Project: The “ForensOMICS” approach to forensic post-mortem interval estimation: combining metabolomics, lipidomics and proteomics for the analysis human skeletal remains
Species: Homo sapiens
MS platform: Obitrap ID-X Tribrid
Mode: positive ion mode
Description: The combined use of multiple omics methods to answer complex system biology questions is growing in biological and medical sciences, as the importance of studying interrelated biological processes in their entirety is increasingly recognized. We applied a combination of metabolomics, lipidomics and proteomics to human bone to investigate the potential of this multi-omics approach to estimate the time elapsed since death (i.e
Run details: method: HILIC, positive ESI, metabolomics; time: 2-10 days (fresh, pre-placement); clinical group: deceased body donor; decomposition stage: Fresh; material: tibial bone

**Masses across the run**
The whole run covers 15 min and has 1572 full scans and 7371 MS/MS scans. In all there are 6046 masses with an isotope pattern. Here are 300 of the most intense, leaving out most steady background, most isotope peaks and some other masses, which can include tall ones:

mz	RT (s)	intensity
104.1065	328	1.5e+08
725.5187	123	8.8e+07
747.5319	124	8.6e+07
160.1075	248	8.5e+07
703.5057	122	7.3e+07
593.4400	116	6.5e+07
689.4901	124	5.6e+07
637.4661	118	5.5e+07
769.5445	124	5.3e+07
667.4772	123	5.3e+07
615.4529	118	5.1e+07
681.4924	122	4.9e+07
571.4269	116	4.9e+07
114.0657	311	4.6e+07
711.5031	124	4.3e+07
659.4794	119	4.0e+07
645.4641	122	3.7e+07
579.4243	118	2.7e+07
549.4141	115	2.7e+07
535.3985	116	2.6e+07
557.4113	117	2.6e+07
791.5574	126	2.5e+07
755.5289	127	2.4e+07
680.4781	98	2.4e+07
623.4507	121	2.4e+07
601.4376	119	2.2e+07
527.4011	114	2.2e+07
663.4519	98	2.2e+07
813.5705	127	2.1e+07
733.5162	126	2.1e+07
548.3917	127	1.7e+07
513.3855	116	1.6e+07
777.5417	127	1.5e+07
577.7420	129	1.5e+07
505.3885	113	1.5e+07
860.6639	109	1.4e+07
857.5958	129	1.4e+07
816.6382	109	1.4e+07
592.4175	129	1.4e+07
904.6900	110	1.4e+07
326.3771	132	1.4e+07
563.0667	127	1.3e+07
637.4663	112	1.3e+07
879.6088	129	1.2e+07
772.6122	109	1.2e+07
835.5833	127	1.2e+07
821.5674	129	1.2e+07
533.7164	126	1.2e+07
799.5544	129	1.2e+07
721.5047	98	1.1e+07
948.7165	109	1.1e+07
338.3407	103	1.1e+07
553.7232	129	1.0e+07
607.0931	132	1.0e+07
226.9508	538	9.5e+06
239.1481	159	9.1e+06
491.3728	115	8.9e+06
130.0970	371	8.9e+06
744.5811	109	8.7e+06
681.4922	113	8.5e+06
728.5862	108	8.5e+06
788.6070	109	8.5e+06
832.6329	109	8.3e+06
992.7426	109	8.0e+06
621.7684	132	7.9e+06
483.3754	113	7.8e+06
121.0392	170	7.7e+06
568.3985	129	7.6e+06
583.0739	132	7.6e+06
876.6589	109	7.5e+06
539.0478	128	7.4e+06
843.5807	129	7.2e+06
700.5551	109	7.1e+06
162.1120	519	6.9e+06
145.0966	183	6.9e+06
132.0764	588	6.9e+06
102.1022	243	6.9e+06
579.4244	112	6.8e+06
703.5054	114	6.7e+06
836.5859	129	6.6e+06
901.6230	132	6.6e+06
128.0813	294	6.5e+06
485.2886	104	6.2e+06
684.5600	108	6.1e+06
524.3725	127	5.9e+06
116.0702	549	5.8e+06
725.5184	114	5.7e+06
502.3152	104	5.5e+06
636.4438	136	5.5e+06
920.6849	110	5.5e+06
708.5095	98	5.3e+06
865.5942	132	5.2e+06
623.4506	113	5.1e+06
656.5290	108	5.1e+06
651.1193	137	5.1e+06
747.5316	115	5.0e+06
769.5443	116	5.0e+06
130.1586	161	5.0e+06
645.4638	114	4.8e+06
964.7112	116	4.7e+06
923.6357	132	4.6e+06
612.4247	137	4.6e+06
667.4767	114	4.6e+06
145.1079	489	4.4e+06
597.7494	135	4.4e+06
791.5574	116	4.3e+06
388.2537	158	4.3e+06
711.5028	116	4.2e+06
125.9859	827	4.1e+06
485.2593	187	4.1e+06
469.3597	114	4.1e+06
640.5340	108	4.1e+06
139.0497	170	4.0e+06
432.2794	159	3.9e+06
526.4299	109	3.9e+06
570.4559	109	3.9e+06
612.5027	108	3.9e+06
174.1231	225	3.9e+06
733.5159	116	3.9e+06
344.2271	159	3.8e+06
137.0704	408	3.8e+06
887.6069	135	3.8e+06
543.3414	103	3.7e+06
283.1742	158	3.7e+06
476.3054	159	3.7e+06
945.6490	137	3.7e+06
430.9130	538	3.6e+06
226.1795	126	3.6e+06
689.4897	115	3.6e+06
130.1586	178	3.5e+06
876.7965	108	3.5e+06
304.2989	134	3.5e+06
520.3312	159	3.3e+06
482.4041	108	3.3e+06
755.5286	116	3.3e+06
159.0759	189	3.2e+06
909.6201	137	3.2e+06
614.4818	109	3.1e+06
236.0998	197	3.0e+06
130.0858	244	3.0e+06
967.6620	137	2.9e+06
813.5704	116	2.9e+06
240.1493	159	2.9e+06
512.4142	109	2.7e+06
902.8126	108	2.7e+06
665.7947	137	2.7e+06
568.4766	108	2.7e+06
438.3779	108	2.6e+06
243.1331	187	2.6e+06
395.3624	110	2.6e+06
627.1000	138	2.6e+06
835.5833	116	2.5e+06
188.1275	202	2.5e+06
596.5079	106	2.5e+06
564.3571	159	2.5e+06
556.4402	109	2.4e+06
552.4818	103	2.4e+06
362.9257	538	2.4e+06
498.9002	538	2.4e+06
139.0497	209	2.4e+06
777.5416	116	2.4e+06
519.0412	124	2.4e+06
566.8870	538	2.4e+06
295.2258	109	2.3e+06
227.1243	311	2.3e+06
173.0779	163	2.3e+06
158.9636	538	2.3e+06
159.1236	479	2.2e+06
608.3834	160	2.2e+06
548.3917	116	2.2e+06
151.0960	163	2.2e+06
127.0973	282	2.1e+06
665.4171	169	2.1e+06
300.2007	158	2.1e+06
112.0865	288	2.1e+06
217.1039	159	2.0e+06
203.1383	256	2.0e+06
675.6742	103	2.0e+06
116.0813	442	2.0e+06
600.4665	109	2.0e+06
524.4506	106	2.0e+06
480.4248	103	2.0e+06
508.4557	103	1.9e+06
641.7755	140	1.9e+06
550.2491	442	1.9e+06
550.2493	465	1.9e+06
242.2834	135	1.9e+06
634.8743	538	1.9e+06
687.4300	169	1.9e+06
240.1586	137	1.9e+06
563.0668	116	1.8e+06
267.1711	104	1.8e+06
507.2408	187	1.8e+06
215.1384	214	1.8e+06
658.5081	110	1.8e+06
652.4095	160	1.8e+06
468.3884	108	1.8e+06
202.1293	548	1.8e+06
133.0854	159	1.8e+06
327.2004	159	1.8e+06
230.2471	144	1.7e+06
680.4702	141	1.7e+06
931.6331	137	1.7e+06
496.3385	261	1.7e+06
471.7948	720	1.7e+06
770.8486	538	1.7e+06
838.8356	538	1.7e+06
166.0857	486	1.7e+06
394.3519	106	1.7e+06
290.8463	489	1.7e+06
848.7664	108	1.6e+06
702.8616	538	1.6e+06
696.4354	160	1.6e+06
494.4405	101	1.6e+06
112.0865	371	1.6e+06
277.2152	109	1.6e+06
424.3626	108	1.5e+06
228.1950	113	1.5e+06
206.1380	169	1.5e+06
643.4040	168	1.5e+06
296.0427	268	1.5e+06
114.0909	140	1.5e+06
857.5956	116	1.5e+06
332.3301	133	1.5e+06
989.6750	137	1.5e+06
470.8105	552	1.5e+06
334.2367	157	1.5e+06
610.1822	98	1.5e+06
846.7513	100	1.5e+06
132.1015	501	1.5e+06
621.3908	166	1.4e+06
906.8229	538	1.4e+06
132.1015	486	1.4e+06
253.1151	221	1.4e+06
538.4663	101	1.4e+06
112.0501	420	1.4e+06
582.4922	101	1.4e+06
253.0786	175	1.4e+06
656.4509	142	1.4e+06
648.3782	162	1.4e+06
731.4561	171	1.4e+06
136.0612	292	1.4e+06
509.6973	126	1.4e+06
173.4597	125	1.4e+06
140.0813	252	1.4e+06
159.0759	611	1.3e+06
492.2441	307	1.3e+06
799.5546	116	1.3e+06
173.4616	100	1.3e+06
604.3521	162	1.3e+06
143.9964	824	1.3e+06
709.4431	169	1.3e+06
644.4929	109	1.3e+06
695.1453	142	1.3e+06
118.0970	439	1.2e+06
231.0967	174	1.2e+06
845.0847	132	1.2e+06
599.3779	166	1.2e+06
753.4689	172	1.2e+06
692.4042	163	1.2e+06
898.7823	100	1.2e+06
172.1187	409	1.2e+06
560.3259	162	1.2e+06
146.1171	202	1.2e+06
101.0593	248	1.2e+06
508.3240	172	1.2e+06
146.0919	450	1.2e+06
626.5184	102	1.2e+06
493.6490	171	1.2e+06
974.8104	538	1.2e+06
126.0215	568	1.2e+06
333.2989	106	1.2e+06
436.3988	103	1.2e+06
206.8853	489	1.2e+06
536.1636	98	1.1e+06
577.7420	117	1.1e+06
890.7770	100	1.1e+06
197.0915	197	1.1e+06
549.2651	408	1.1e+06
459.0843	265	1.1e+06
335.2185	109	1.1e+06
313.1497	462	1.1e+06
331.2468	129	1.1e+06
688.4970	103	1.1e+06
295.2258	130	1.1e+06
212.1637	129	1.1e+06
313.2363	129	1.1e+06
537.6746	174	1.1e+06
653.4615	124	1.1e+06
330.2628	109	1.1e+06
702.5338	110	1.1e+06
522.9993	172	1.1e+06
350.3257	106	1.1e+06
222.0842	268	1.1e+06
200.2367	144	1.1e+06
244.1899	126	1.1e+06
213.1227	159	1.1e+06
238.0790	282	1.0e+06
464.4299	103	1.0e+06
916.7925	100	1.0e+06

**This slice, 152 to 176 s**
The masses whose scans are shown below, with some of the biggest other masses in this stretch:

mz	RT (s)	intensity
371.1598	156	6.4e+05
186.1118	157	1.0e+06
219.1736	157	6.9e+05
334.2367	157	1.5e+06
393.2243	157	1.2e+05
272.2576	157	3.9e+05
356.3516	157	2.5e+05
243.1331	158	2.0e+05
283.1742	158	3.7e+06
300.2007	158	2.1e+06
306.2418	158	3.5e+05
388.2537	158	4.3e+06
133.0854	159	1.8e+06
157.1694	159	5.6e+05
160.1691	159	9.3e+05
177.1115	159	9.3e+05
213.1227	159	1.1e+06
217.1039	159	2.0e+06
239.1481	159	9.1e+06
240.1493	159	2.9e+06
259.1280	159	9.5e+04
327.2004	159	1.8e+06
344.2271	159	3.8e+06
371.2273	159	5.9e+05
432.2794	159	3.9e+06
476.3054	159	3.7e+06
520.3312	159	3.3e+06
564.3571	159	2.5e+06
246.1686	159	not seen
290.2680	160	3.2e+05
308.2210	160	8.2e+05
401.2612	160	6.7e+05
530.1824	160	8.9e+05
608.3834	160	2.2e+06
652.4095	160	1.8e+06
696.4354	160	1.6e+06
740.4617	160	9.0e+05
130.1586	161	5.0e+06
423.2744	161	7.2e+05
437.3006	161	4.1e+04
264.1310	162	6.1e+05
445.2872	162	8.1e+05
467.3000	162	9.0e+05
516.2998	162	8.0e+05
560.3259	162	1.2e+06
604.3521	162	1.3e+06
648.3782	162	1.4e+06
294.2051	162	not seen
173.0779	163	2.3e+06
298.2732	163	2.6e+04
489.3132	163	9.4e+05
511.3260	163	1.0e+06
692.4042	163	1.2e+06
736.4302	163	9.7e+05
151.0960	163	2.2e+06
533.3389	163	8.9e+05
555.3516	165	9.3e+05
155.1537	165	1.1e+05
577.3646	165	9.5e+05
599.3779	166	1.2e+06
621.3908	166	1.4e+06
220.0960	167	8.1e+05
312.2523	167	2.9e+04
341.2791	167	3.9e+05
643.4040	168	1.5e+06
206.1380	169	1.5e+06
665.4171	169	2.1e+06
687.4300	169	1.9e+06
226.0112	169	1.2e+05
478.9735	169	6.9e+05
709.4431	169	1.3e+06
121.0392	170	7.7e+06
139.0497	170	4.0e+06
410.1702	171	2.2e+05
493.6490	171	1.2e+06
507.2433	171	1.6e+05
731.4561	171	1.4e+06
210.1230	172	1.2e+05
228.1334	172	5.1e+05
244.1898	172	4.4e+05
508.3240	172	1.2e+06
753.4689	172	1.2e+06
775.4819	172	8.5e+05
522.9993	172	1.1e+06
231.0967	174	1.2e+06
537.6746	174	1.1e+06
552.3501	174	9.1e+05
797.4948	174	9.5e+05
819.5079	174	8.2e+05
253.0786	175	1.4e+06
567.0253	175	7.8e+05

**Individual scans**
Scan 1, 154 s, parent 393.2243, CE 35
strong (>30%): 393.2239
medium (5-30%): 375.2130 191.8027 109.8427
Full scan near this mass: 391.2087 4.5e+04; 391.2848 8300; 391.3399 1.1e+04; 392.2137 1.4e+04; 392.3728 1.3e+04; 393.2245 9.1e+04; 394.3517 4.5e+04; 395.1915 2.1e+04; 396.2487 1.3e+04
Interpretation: Ion formula probably C20H34NaO6+.
Chance of each structure for C20H34O6 [M+Na]+:
6-keto-PGF1a, CCCCCC(O)C=CC1C(O)CC(O)C1CC(=O)CCCCC(=O)O: 0.12
none of these: 0.88
Assigned peaks:
m/z 393.2239 precursor
m/z 375.2130 C20H32NaO5+ (H2O lost)

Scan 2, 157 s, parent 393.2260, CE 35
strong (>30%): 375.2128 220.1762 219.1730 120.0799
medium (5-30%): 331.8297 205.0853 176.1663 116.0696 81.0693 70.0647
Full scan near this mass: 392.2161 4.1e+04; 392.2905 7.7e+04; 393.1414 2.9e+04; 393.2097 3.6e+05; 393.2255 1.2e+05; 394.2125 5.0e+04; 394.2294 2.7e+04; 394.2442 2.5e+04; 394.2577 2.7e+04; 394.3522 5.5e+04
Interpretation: No formula scored well. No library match. The spectrum may be mixed.

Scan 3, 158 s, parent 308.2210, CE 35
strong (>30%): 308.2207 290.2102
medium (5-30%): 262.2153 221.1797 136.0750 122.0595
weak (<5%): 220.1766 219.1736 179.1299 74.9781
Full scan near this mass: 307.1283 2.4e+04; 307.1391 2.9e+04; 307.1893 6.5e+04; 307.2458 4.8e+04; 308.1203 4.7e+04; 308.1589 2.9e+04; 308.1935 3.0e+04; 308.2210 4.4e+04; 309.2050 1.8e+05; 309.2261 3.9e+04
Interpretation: Mass differences fit H2O to 290.2102. No formula scored well. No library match. The spectrum may be mixed.

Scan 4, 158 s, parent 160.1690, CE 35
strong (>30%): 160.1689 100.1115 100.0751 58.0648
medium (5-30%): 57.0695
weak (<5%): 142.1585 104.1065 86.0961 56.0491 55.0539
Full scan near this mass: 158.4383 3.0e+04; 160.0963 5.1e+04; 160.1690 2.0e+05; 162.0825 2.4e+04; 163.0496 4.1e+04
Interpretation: Likely formula C9H21NO ([M+H]+, ion C9H22NO+).
Chance of each structure for C9H21NO [M+H]+:
4-[butyl(methyl)amino]butan-2-ol, CCCCN(C)CCC(C)O (in silico): 0.15
none of these: 0.85
Assigned peaks:
m/z 160.1689 precursor
m/z 142.1585 C9H20N+ (H2O lost)
m/z 100.1115 C6H14N+ (C3H8O lost)
m/z 58.0648 C3H8N+
m/z 57.0695 C4H9+

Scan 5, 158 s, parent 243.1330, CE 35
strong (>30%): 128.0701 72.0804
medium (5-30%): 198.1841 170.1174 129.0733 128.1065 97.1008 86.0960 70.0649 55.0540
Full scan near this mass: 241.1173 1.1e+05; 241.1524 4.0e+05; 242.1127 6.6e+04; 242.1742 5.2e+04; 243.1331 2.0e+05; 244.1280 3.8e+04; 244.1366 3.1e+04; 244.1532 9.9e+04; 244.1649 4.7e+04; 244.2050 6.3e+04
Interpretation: Likely formula C11H18N2O4 ([M+H]+, ion C11H19N2O4+).
Assigned peaks:
m/z 170.1174 C9H16NO2+ (C2H3NO2 lost)
m/z 128.1065 C7H14NO+
m/z 128.0701 C6H10NO2+
m/z 97.1008 C7H13+
m/z 86.0960 C5H12N+
m/z 72.0804 C4H10N+
m/z 70.0649 C4H8N+
m/z 55.0540 C4H7+

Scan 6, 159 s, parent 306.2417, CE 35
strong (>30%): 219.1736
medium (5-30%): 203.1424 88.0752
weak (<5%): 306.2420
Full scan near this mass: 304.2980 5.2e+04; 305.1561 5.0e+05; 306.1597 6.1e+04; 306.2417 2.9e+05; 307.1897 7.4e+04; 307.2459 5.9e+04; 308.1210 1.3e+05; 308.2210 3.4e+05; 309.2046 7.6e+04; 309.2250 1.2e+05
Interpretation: The ion is C19H32NO2+.
Assigned peaks:
m/z 306.2420 precursor
m/z 219.1736 C15H23O+ (C4H9NO lost)
m/z 203.1424 C14H19O+
m/z 88.0752 C4H10NO+

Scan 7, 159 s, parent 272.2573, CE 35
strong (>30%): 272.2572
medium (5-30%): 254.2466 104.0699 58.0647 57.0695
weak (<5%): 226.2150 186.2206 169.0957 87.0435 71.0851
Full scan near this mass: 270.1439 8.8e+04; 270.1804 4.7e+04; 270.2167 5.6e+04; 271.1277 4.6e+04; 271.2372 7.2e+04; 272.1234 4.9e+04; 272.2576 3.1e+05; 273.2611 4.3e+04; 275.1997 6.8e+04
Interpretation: Likely 2-(Dodecyldimethylammonio)acetate, CCCCCCCCCCCC[N+](C)(C)CC(=O)[O-] or a close isomer (C16H33NO2, [M+H]+). Likely class: Carboxylic acids and derivatives.
Assigned peaks:
m/z 272.2572 precursor
m/z 254.2466 C16H32NO+ (H2O lost)
m/z 226.2150 C14H28NO+ (C2H6O lost)
m/z 186.2206 C12H28N+ (C4H6O2 lost)
m/z 104.0699 C4H10NO2+
m/z 87.0435 C4H7O2+
m/z 71.0851 C5H11+
m/z 58.0647 C3H8N+
m/z 57.0695 C4H9+

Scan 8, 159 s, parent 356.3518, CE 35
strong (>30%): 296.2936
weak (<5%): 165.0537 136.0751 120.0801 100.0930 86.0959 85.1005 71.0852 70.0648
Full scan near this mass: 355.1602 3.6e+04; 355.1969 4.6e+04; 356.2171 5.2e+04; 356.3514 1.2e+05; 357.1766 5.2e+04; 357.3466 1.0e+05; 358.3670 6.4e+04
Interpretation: Ion formula probably C22H46NO2+.
Assigned peaks:
m/z 296.2936 C19H38NO+ (C3H8O lost)
m/z 86.0959 C5H12N+
m/z 70.0648 C4H8N+

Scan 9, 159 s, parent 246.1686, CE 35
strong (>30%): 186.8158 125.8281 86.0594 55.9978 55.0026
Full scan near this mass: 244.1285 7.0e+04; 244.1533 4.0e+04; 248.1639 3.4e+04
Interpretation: The ion is C12H24NO4+. A better scan would help confirm this.

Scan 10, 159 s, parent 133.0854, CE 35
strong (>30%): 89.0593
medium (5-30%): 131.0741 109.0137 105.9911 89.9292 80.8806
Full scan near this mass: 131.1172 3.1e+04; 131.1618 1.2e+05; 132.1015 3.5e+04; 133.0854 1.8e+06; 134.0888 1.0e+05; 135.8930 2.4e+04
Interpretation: Likely formula C6H12O3 ([M+H]+, ion C6H13O3+).
Chance of each structure for C6H12O3 [M+H]+:
Paraldehyde, CC1OC(C)OC(C)O1: 0.44
none of these: 0.56
Assigned peaks:
m/z 89.0593 C4H9O2+ (C2H4O lost)

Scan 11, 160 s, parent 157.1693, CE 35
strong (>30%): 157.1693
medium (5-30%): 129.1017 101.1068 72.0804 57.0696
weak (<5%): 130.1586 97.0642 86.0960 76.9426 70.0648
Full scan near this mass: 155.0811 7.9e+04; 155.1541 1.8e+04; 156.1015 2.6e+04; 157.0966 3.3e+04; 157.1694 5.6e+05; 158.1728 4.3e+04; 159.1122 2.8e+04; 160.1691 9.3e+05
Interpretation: Likely formula C9H20N2 ([M+H]+, ion C9H21N2+).
Assigned peaks:
m/z 157.1693 precursor
m/z 130.1586 C8H20N+ (HCN lost)
m/z 101.1068 C5H13N2+ (C4H8 lost)
m/z 86.0960 C5H12N+ (C4H9N lost)
m/z 72.0804 C4H10N+ (C5H11N lost)
m/z 70.0648 C4H8N+ (C5H13N lost)
m/z 57.0696 C4H9+

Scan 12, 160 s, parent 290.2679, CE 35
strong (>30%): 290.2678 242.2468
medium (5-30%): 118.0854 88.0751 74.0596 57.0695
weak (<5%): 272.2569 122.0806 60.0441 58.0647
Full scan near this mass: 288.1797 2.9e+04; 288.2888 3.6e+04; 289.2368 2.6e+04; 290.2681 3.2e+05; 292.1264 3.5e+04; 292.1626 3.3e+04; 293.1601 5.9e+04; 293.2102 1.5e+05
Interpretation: Ion formula probably C16H36NO3+.
Assigned peaks:
m/z 290.2678 precursor
m/z 272.2569 C16H34NO2+ (H2O lost)
m/z 242.2468 C15H32NO+ (CH4O2 lost)
m/z 122.0806 C4H12NO3+
m/z 118.0854 C5H12NO2+
m/z 88.0751 C4H10NO+
m/z 74.0596 C3H8NO+
m/z 60.0441 C2H6NO+
m/z 58.0647 C3H8N+
m/z 57.0695 C4H9+

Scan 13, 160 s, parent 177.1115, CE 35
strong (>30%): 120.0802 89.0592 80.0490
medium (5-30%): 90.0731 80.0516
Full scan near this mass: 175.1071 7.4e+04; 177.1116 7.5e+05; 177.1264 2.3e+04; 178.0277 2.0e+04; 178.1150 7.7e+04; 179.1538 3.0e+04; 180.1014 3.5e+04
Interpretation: Possibly a dimer of the ion at 89.0592. No formula scored well. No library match.

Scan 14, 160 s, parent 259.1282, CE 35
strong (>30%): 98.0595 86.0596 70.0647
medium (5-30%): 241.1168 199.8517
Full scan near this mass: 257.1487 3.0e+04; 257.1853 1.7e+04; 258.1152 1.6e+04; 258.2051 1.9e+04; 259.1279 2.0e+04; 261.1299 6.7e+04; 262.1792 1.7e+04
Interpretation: Likely formula C11H18N2O5 ([M+H]+, ion C11H19N2O5+).
Assigned peaks:
m/z 241.1168 C11H17N2O4+ (H2O lost)
m/z 98.0595 C5H8NO+
m/z 86.0596 C4H8NO+
m/z 70.0647 C4H8N+

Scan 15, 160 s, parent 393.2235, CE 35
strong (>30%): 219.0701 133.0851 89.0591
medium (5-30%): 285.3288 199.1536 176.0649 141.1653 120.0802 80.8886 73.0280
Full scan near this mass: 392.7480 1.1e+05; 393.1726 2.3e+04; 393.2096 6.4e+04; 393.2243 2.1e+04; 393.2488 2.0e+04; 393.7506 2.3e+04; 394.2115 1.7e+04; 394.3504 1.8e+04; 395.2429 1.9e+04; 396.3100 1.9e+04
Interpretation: No formula scored well. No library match. The spectrum may be mixed.

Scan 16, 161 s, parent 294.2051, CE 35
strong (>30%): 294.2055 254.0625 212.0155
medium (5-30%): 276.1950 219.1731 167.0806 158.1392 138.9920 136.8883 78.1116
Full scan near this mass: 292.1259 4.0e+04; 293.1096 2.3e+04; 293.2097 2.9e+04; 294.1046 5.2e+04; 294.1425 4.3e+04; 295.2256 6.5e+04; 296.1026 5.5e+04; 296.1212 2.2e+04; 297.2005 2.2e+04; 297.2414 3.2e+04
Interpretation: The ion is C17H28NO3+. A better scan would help confirm this.

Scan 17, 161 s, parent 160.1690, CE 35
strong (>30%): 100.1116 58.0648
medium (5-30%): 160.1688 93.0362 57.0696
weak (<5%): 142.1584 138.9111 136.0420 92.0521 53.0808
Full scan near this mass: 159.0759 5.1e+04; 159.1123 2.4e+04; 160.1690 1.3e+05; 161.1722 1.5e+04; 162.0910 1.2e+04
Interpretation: Likely formula C9H21NO ([M+H]+, ion C9H22NO+).
Chance of each structure for C9H21NO [M+H]+:
4-[butyl(methyl)amino]butan-2-ol, CCCCN(C)CCC(C)O (in silico): 0.15
none of these: 0.85
Assigned peaks:
m/z 160.1688 precursor
m/z 142.1584 C9H20N+ (H2O lost)
m/z 100.1116 C6H14N+ (C3H8O lost)
m/z 58.0648 C3H8N+
m/z 57.0696 C4H9+

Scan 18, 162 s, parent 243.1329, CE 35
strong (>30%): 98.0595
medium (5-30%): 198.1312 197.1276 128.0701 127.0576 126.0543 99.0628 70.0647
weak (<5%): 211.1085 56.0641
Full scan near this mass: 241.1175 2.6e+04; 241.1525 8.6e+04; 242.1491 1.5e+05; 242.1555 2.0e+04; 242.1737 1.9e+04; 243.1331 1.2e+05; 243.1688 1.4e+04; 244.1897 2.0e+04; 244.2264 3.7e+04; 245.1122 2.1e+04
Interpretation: Likely formula C11H18N2O4 ([M+H]+, ion C11H19N2O4+). Likely class: Carboxylic acids and derivatives.
Chance of each structure for C11H18N2O4 [M+H]+:
CC(C)C(NC(=O)CN1CCCC1=O)C(=O)O: 0.08
CC(C)C(NC(=O)C1CCCN1C=O)C(=O)O (in silico): 0.05
none of these: 0.87
Assigned peaks:
m/z 197.1276 C10H17N2O2+ (CH2O2 lost)
m/z 128.0701 C6H10NO2+
m/z 126.0543 C6H8NO2+
m/z 98.0595 C5H8NO+
m/z 70.0647 C4H8N+

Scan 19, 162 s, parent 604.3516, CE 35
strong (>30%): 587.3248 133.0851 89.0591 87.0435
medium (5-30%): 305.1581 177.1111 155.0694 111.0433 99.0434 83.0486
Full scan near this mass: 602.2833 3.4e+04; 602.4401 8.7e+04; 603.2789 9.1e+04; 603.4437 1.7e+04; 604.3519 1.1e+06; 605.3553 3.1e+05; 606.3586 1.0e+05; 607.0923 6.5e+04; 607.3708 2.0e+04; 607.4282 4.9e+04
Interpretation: Likely formula C26H50O14 ([M+NH4]+, ion C26H54NO14+).
Assigned peaks:
m/z 587.3248 C26H51O14+ (NH3 lost)
m/z 305.1581 C14H25O7+
m/z 177.1111 C8H17O4+
m/z 155.0694 C8H11O3+
m/z 133.0851 C6H13O3+
m/z 111.0433 C6H7O2+
m/z 99.0434 C5H7O2+
m/z 89.0591 C4H9O2+
m/z 87.0435 C4H7O2+
m/z 83.0486 C5H7O+

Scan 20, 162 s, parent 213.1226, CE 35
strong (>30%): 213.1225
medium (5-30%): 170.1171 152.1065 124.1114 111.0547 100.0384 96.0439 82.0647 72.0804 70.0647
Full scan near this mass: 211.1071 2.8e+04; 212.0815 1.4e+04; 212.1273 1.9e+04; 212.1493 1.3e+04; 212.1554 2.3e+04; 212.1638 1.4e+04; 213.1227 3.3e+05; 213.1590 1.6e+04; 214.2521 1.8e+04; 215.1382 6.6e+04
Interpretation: Likely formula C10H16N2O3 ([M+H]+, ion C10H17N2O3+).
Assigned peaks:
m/z 213.1225 precursor
m/z 170.1171 C9H16NO2+ (HNCO lost)
m/z 152.1065 C9H14NO+ (CH3NO2 lost)
m/z 124.1114 C8H14N+ (C2H3NO3 lost)
m/z 111.0547 C5H7N2O+
m/z 100.0384 C4H6NO2+
m/z 96.0439 C5H6NO+
m/z 82.0647 C5H8N+
m/z 72.0804 C4H10N+
m/z 70.0647 C4H8N+

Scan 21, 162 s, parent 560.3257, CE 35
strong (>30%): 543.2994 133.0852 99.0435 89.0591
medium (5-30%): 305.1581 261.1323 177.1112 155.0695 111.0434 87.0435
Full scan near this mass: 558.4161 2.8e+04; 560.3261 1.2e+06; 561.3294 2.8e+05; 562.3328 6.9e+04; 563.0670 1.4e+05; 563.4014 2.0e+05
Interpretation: Likely formula C24H46O13 ([M+NH4]+, ion C24H50NO13+).
Assigned peaks:
m/z 543.2994 C24H47O13+ (NH3 lost)
m/z 305.1581 C14H25O7+
m/z 261.1323 C12H21O6+
m/z 177.1112 C8H17O4+
m/z 155.0695 C8H11O3+
m/z 133.0852 C6H13O3+
m/z 111.0434 C6H7O2+
m/z 99.0435 C5H7O2+
m/z 89.0591 C4H9O2+
m/z 87.0435 C4H7O2+

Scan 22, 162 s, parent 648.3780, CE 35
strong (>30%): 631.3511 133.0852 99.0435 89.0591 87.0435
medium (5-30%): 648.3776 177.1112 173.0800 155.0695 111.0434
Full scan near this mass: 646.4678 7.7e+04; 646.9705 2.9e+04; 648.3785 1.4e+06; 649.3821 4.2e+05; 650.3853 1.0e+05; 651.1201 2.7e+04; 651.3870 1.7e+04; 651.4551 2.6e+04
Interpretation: Likely formula C28H54O15 ([M+NH4]+, ion C28H58NO15+).
Chance of each structure for C28H54O15 [M+NH4]+:
OCCOCCOCCOCCOCCOCCOC1COC2C(OCCOCCOCCOCCOCCO)COC12 (in silico): 0.08
O=C(O)CCCCC(=O)OCCOCCOCCOCCOCCOCCOCCOCCOCCOCCOCCO: 0.05
none of these: 0.87
Assigned peaks:
m/z 648.3776 precursor
m/z 631.3511 C28H55O15+ (NH3 lost)
m/z 177.1112 C8H17O4+
m/z 173.0800 C8H13O4+
m/z 155.0695 C8H11O3+
m/z 133.0852 C6H13O3+
m/z 111.0434 C6H7O2+
m/z 99.0435 C5H7O2+
m/z 89.0591 C4H9O2+
m/z 87.0435 C4H7O2+

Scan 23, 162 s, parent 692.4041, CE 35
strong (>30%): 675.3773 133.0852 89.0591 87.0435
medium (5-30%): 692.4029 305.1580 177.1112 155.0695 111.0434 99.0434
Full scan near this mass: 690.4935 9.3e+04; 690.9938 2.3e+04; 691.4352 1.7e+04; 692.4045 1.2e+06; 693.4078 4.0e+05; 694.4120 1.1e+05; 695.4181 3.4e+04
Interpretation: Likely formula C30H58O16 ([M+NH4]+, ion C30H62NO16+).
Chance of each structure for C30H58O16 [M+NH4]+:
OCCOCCOCCOCCOCCOCCOC1COC2C(OCCOCCOCCOCCOCCOCCO)COC12 (in silico): 0.08
O=C(O)CCCCC(=O)OCCOCCOCCOCCOCCOCCOCCOCCOCCOCCOCCOCCO: 0.04
O=C(CCCCC(=O)OCCOCCOCCOCCOCCOCCO)OCCOCCOCCOCCOCCOCCO (in silico): 0.03
none of these: 0.85
Assigned peaks:
m/z 692.4029 precursor
m/z 675.3773 C30H59O16+ (NH3 lost)
m/z 305.1580 C14H25O7+
m/z 177.1112 C8H17O4+
m/z 155.0695 C8H11O3+
m/z 133.0852 C6H13O3+
m/z 111.0434 C6H7O2+
m/z 99.0434 C5H7O2+
m/z 89.0591 C4H9O2+
m/z 87.0435 C4H7O2+

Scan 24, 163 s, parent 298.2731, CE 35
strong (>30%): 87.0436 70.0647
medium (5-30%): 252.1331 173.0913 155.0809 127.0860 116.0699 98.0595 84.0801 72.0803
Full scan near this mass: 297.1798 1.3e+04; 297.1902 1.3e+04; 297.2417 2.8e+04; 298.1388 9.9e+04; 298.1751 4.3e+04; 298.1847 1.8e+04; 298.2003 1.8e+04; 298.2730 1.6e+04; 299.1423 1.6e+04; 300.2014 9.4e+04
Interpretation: The ion is C18H36NO2+.
Chance of each structure for C18H35NO2 [M+H]+:
CCCCCCCCCCCCCN1CCCC1C(=O)O: 0.11
CCCCCCCCCCCCCOC(=O)C1CCCN1 (in silico): 0.04
none of these: 0.85
Assigned peaks:
m/z 116.0699 C5H10NO2+
m/z 98.0595 C5H8NO+
m/z 87.0436 C4H7O2+
m/z 84.0801 C5H10N+
m/z 72.0803 C4H10N+
m/z 70.0647 C4H8N+

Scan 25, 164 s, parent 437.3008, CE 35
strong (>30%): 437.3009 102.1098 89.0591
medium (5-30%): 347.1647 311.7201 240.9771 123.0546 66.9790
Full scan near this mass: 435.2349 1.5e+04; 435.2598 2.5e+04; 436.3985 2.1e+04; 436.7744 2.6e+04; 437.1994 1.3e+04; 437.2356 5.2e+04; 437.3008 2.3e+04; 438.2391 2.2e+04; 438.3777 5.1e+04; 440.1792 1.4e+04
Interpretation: Ion formula probably C24H41N2O5+. A better scan would help confirm this. The spectrum may be mixed.

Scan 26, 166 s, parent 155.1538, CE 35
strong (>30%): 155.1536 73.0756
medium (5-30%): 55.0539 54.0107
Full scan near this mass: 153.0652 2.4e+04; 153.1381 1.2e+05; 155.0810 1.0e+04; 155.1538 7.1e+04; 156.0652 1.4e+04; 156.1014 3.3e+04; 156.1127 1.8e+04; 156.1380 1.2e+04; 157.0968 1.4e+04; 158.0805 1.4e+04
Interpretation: Likely formula C9H18N2 ([M+H]+, ion C9H19N2+).
Assigned peaks:
m/z 155.1536 precursor
m/z 73.0756 C3H9N2+ (C6H10 lost)
m/z 55.0539 C4H7+

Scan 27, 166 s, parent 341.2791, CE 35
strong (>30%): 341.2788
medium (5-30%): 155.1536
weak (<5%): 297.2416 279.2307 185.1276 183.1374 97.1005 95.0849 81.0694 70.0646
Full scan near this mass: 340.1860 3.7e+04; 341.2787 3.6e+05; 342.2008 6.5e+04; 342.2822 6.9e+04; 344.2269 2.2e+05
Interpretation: Ion formula probably C19H37N2O3+.
Assigned peaks:
m/z 341.2788 precursor
m/z 297.2416 C18H33O3+ (CH4N2 lost)
m/z 279.2307 C18H31O2+ (CH6N2O lost)
m/z 185.1276 C9H17N2O2+
m/z 183.1374 C11H19O2+
m/z 155.1536 C9H19N2+
m/z 97.1005 C7H13+
m/z 95.0849 C7H11+
m/z 81.0694 C6H9+
m/z 70.0646 C4H8N+

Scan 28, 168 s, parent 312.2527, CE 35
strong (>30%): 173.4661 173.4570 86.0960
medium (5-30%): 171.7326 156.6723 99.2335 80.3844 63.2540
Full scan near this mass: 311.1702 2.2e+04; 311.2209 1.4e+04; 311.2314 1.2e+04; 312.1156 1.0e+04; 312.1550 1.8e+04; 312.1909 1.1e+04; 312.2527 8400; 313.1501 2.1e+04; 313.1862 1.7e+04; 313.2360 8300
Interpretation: Ion formula probably C18H34NO3+. A better scan would help confirm this. Some main peaks are unassigned, so the spectrum may be mixed. The spectrum may be mixed.

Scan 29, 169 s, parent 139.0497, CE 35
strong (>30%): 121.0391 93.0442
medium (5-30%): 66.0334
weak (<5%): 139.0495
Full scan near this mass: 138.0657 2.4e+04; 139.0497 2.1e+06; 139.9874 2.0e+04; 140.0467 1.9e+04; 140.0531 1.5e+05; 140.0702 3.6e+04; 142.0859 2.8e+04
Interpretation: Likely Urocanic acid, O=C(O)C=Cc1cnc[nH]1 or a close isomer (C6H6N2O2, [M+H]+). Likely class: Azoles.
Chance of each structure for C6H6N2O2 [M+H]+:
Urocanic acid, O=C(O)C=Cc1cnc[nH]1: 0.20
none of these: 0.80
Assigned peaks:
m/z 139.0495 precursor
m/z 121.0391 C6H5N2O+ (H2O lost)
m/z 93.0442 C5H5N2+ (CH2O2 lost)
m/z 66.0334 C4H4N+ (C2H3NO2 lost)

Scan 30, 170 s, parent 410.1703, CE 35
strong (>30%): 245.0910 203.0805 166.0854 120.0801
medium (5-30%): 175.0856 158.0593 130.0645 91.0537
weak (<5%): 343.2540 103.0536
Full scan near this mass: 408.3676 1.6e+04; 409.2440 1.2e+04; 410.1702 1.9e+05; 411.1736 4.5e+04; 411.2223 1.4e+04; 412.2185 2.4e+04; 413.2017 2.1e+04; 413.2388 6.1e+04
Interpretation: Likely formula C22H23N3O5 ([M+H]+, ion C22H24N3O5+). Likely class: Carboxylic acids and derivatives.
Chance of each structure for C22H23N3O5 [M+H]+:
O=C(CC1NC(=O)C(Cc2ccccc2)NC1=O)NC(Cc1ccccc1)C(=O)O (in silico): 0.17
none of these: 0.83
Assigned peaks:
m/z 245.0910 C13H13N2O3+
m/z 203.0805 C11H11N2O2+
m/z 175.0856 C10H11N2O+
m/z 166.0854 C9H12NO2+
m/z 158.0593 C10H8NO+
m/z 130.0645 C9H8N+
m/z 120.0801 C8H10N+
m/z 103.0536 C8H7+
m/z 91.0537 C7H7+

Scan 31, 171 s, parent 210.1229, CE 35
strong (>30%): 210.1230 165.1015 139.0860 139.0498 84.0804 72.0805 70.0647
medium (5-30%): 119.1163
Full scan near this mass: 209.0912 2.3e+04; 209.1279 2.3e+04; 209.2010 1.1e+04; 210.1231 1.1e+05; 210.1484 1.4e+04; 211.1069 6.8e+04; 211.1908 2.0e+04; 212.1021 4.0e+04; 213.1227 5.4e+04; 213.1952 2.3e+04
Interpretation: Likely formula C10H15N3O2 ([M+H]+, ion C10H16N3O2+).
Assigned peaks:
m/z 210.1230 precursor
m/z 165.1015 C9H13N2O+ (CH3NO lost)
m/z 139.0860 C7H11N2O+ (C3H5NO lost)
m/z 139.0498 C6H7N2O2+ (C4H9N lost)
m/z 84.0804 C5H10N+
m/z 72.0805 C4H10N+
m/z 70.0647 C4H8N+

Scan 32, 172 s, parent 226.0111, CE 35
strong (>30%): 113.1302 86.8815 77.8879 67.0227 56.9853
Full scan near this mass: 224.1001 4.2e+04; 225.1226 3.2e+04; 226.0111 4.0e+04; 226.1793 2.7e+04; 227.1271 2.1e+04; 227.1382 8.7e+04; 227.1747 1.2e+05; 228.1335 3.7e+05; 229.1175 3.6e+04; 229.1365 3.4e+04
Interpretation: Likely inorganic or metal-containing ion.

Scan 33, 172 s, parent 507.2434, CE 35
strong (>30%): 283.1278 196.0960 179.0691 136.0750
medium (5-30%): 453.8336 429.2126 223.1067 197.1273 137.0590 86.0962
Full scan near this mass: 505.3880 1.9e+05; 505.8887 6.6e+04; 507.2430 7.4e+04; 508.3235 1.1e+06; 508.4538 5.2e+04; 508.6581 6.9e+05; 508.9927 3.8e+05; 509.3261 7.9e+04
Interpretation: Likely formula C24H34N4O8 ([M+H]+, ion C24H35N4O8+).
Chance of each structure for C24H34N4O8 [M+H]+:
COC(=O)C(Cc1ccc(O)cc1)NC(=O)C(CO)NC(=O)C(CC(C)C)NC(=O)C1CCC(=O)N1 (in silico): 0.07
CCC(C)C(NC(=O)C1CCC(=O)N1)C(=O)NC(CO)C(=O)NC(Cc1ccc(O)cc1)C(=O)OC (in silico): 0.04
none of these: 0.89
Assigned peaks:
m/z 283.1278 C13H19N2O5+
m/z 223.1067 C11H15N2O3+
m/z 197.1273 C10H17N2O2+
m/z 196.0960 C10H14NO3+
m/z 179.0691 C10H11O3+
m/z 137.0590 C8H9O2+
m/z 136.0750 C8H10NO+
m/z 86.0962 C5H12N+

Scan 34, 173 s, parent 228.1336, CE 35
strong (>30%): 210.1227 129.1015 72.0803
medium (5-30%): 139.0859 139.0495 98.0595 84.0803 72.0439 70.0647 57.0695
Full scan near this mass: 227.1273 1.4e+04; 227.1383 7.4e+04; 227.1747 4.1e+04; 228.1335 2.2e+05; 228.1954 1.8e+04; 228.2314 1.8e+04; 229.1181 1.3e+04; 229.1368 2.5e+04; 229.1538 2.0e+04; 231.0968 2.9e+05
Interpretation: Likely formula C10H17N3O3 ([M+H]+, ion C10H18N3O3+).
Assigned peaks:
m/z 210.1227 C10H16N3O2+ (H2O lost)
m/z 139.0859 C7H11N2O+ (C3H7NO2 lost)
m/z 139.0495 C6H7N2O2+ (C4H11NO lost)
m/z 129.1015 C6H13N2O+ (C4H5NO2 lost)
m/z 98.0595 C5H8NO+
m/z 84.0803 C5H10N+
m/z 72.0803 C4H10N+
m/z 72.0439 C3H6NO+
m/z 70.0647 C4H8N+
m/z 57.0695 C4H9+

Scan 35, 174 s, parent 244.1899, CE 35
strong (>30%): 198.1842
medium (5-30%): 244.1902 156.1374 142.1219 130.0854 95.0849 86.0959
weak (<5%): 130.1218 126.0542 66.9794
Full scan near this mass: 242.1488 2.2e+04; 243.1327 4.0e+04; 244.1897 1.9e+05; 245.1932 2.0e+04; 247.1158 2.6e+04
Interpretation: Likely formula C13H25NO3 ([M+H]+, ion C13H26NO3+).
Assigned peaks:
m/z 244.1902 precursor
m/z 198.1842 C12H24NO+ (CH2O2 lost)
m/z 156.1374 C9H18NO+ (C4H8O2 lost)
m/z 142.1219 C8H16NO+
m/z 130.0854 C6H12NO2+
m/z 95.0849 C7H11+
m/z 86.0959 C5H12N+

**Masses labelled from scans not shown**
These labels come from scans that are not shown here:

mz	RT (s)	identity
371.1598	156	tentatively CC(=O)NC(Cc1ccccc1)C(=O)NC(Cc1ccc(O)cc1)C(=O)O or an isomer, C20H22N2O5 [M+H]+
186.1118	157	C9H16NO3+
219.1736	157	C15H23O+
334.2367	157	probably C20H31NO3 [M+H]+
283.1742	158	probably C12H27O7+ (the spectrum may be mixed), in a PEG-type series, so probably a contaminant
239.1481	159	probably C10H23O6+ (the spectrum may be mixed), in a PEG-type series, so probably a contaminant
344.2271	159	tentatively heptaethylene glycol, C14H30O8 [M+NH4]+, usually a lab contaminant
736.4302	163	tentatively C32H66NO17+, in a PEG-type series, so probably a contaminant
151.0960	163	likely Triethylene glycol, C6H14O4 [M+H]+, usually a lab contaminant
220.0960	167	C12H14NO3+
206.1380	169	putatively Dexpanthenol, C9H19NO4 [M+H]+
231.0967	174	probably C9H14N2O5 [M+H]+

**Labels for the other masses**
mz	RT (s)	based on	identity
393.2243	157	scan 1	tentatively C20H34NaO6+
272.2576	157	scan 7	likely 2-(Dodecyldimethylammonio)acetate or an isomer, C16H33NO2 [M+H]+, usually a lab contaminant
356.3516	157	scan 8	tentatively C22H46NO2+
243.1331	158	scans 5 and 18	probably C11H18N2O4 [M+H]+
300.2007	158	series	probably an ethoxylated polymer, one of a series 44.026 Da apart in neutral mass
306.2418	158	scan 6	C19H32NO2+
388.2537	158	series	probably an ethoxylated polymer, one of a series 44.026 Da apart in neutral mass
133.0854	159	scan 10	probably C6H12O3 [M+H]+
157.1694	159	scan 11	probably C9H20N2 [M+H]+
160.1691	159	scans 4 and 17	probably C9H21NO [M+H]+
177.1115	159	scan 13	unassigned
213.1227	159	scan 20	probably C10H16N2O3 [M+H]+
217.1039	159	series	probably an ethoxylated polymer, one of a series 44.026 Da apart in neutral mass
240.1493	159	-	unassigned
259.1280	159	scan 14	probably C11H18N2O5 [M+H]+
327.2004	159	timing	probably [M+H]+ of the molecule that gives 344.2271 (tentatively heptaethylene glycol), usually a lab contaminant
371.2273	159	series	probably an ethoxylated polymer, one of a series 44.026 Da apart in neutral mass
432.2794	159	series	probably an ethoxylated polymer, one of a series 44.026 Da apart in neutral mass
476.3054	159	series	probably an ethoxylated polymer, one of a series 44.026 Da apart in neutral mass
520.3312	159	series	probably an ethoxylated polymer, one of a series 44.026 Da apart in neutral mass
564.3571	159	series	probably an ethoxylated polymer, one of a series 44.026 Da apart in neutral mass
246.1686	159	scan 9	probably C12H24NO4+ (not in the survey scan, so doubtful)
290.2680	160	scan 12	tentatively C16H36NO3+
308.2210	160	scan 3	unassigned
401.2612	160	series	probably an ethoxylated polymer, one of a series 44.026 Da apart in neutral mass
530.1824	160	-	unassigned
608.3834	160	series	probably an ethoxylated polymer, one of a series 44.026 Da apart in neutral mass
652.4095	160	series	probably an ethoxylated polymer, one of a series 44.026 Da apart in neutral mass
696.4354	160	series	probably an ethoxylated polymer, one of a series 44.026 Da apart in neutral mass
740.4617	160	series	probably an ethoxylated polymer, one of a series 44.026 Da apart in neutral mass
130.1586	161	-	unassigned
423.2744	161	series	probably an ethoxylated polymer, one of a series 44.026 Da apart in neutral mass
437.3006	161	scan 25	tentatively C24H41N2O5+ (the spectrum may be mixed)
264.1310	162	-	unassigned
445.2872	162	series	probably an ethoxylated polymer, one of a series 44.026 Da apart in neutral mass
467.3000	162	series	probably an ethoxylated polymer, one of a series 44.026 Da apart in neutral mass
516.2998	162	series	probably an ethoxylated polymer, one of a series 44.026 Da apart in neutral mass
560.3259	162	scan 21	probably C24H46O13 [M+NH4]+, in a PEG-type series, so probably a contaminant
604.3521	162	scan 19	probably C26H50O14 [M+NH4]+, in a PEG-type series, so probably a contaminant
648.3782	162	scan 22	probably C28H54O15 [M+NH4]+, in a PEG-type series, so probably a contaminant
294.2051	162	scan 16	probably C17H28NO3+ (not in the survey scan, so doubtful)
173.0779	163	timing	probably [M+Na]+ of the molecule that gives 151.0960 (likely Triethylene glycol), usually a lab contaminant
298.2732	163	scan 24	C18H36NO2+
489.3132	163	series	probably an ethoxylated polymer, one of a series 44.026 Da apart in neutral mass
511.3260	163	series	probably an ethoxylated polymer, one of a series 44.026 Da apart in neutral mass
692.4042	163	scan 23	probably C30H58O16 [M+NH4]+, in a PEG-type series, so probably a contaminant
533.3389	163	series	probably an ethoxylated polymer, one of a series 44.026 Da apart in neutral mass
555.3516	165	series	probably an ethoxylated polymer, one of a series 44.026 Da apart in neutral mass
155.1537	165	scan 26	probably C9H18N2 [M+H]+
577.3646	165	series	probably an ethoxylated polymer, one of a series 44.026 Da apart in neutral mass
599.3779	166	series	probably an ethoxylated polymer, one of a series 44.026 Da apart in neutral mass
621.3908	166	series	probably an ethoxylated polymer, one of a series 44.026 Da apart in neutral mass
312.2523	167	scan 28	tentatively C18H34NO3+ (the spectrum may be mixed)
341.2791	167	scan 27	tentatively C19H37N2O3+
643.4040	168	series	probably an ethoxylated polymer, one of a series 44.026 Da apart in neutral mass
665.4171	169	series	probably an ethoxylated polymer, one of a series 44.026 Da apart in neutral mass
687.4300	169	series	probably an ethoxylated polymer, one of a series 44.026 Da apart in neutral mass
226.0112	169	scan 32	probably an inorganic or metal-containing ion
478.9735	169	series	probably an ethoxylated polymer, one of a series 44.026 Da apart in neutral mass
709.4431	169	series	probably an ethoxylated polymer, one of a series 44.026 Da apart in neutral mass
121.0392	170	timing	probably [M+H-H2O]+ of the molecule that gives 139.0497 (likely Urocanic acid or an isomer)
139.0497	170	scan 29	likely Urocanic acid or an isomer, C6H6N2O2 [M+H]+
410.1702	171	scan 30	probably C22H23N3O5 [M+H]+
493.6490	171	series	probably an ethoxylated polymer, one of a series 44.026 Da apart in neutral mass
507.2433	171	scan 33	probably C24H34N4O8 [M+H]+
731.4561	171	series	probably an ethoxylated polymer, one of a series 44.026 Da apart in neutral mass
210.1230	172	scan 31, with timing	probably [M+H-H2O]+ of the molecule that gives 228.1334 (C10H17N3O3)
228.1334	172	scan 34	probably C10H17N3O3 [M+H]+
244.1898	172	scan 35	probably C13H25NO3 [M+H]+
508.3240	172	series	probably an ethoxylated polymer, one of a series 44.026 Da apart in neutral mass
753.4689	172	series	probably an ethoxylated polymer, one of a series 44.026 Da apart in neutral mass
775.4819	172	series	probably an ethoxylated polymer, one of a series 44.026 Da apart in neutral mass
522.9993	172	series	probably an ethoxylated polymer, one of a series 44.026 Da apart in neutral mass
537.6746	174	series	probably an ethoxylated polymer, one of a series 44.026 Da apart in neutral mass
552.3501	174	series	probably an ethoxylated polymer, one of a series 44.026 Da apart in neutral mass
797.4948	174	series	probably an ethoxylated polymer, one of a series 44.026 Da apart in neutral mass
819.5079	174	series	probably an ethoxylated polymer, one of a series 44.026 Da apart in neutral mass
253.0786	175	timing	probably [M+Na]+ of the molecule that gives 231.0967 (C9H14N2O5)
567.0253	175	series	probably an ethoxylated polymer, one of a series 44.026 Da apart in neutral mass

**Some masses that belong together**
- At 159 s, 2 masses probably come from one molecule, tentatively heptaethylene glycol (C14H30O8), usually a lab contaminant: 344.2271 [M+NH4]+ and 327.2004 [M+H]+.
- At 163 s, 2 masses probably come from one molecule, likely Triethylene glycol (C6H14O4), usually a lab contaminant: 151.0960 [M+H]+ and 173.0779 [M+Na]+.
- At 170 s, 2 masses probably come from one molecule, likely Urocanic acid or an isomer (C6H6N2O2): 139.0497 [M+H]+ and 121.0392 [M+H-H2O]+.
- At 172 s, 2 masses probably come from one molecule, C10H17N3O3: 228.1334 [M+H]+ and 210.1230 [M+H-H2O]+.
- At 174 s, 2 masses probably come from one molecule, C9H14N2O5: 231.0967 [M+H]+ and 253.0786 [M+Na]+.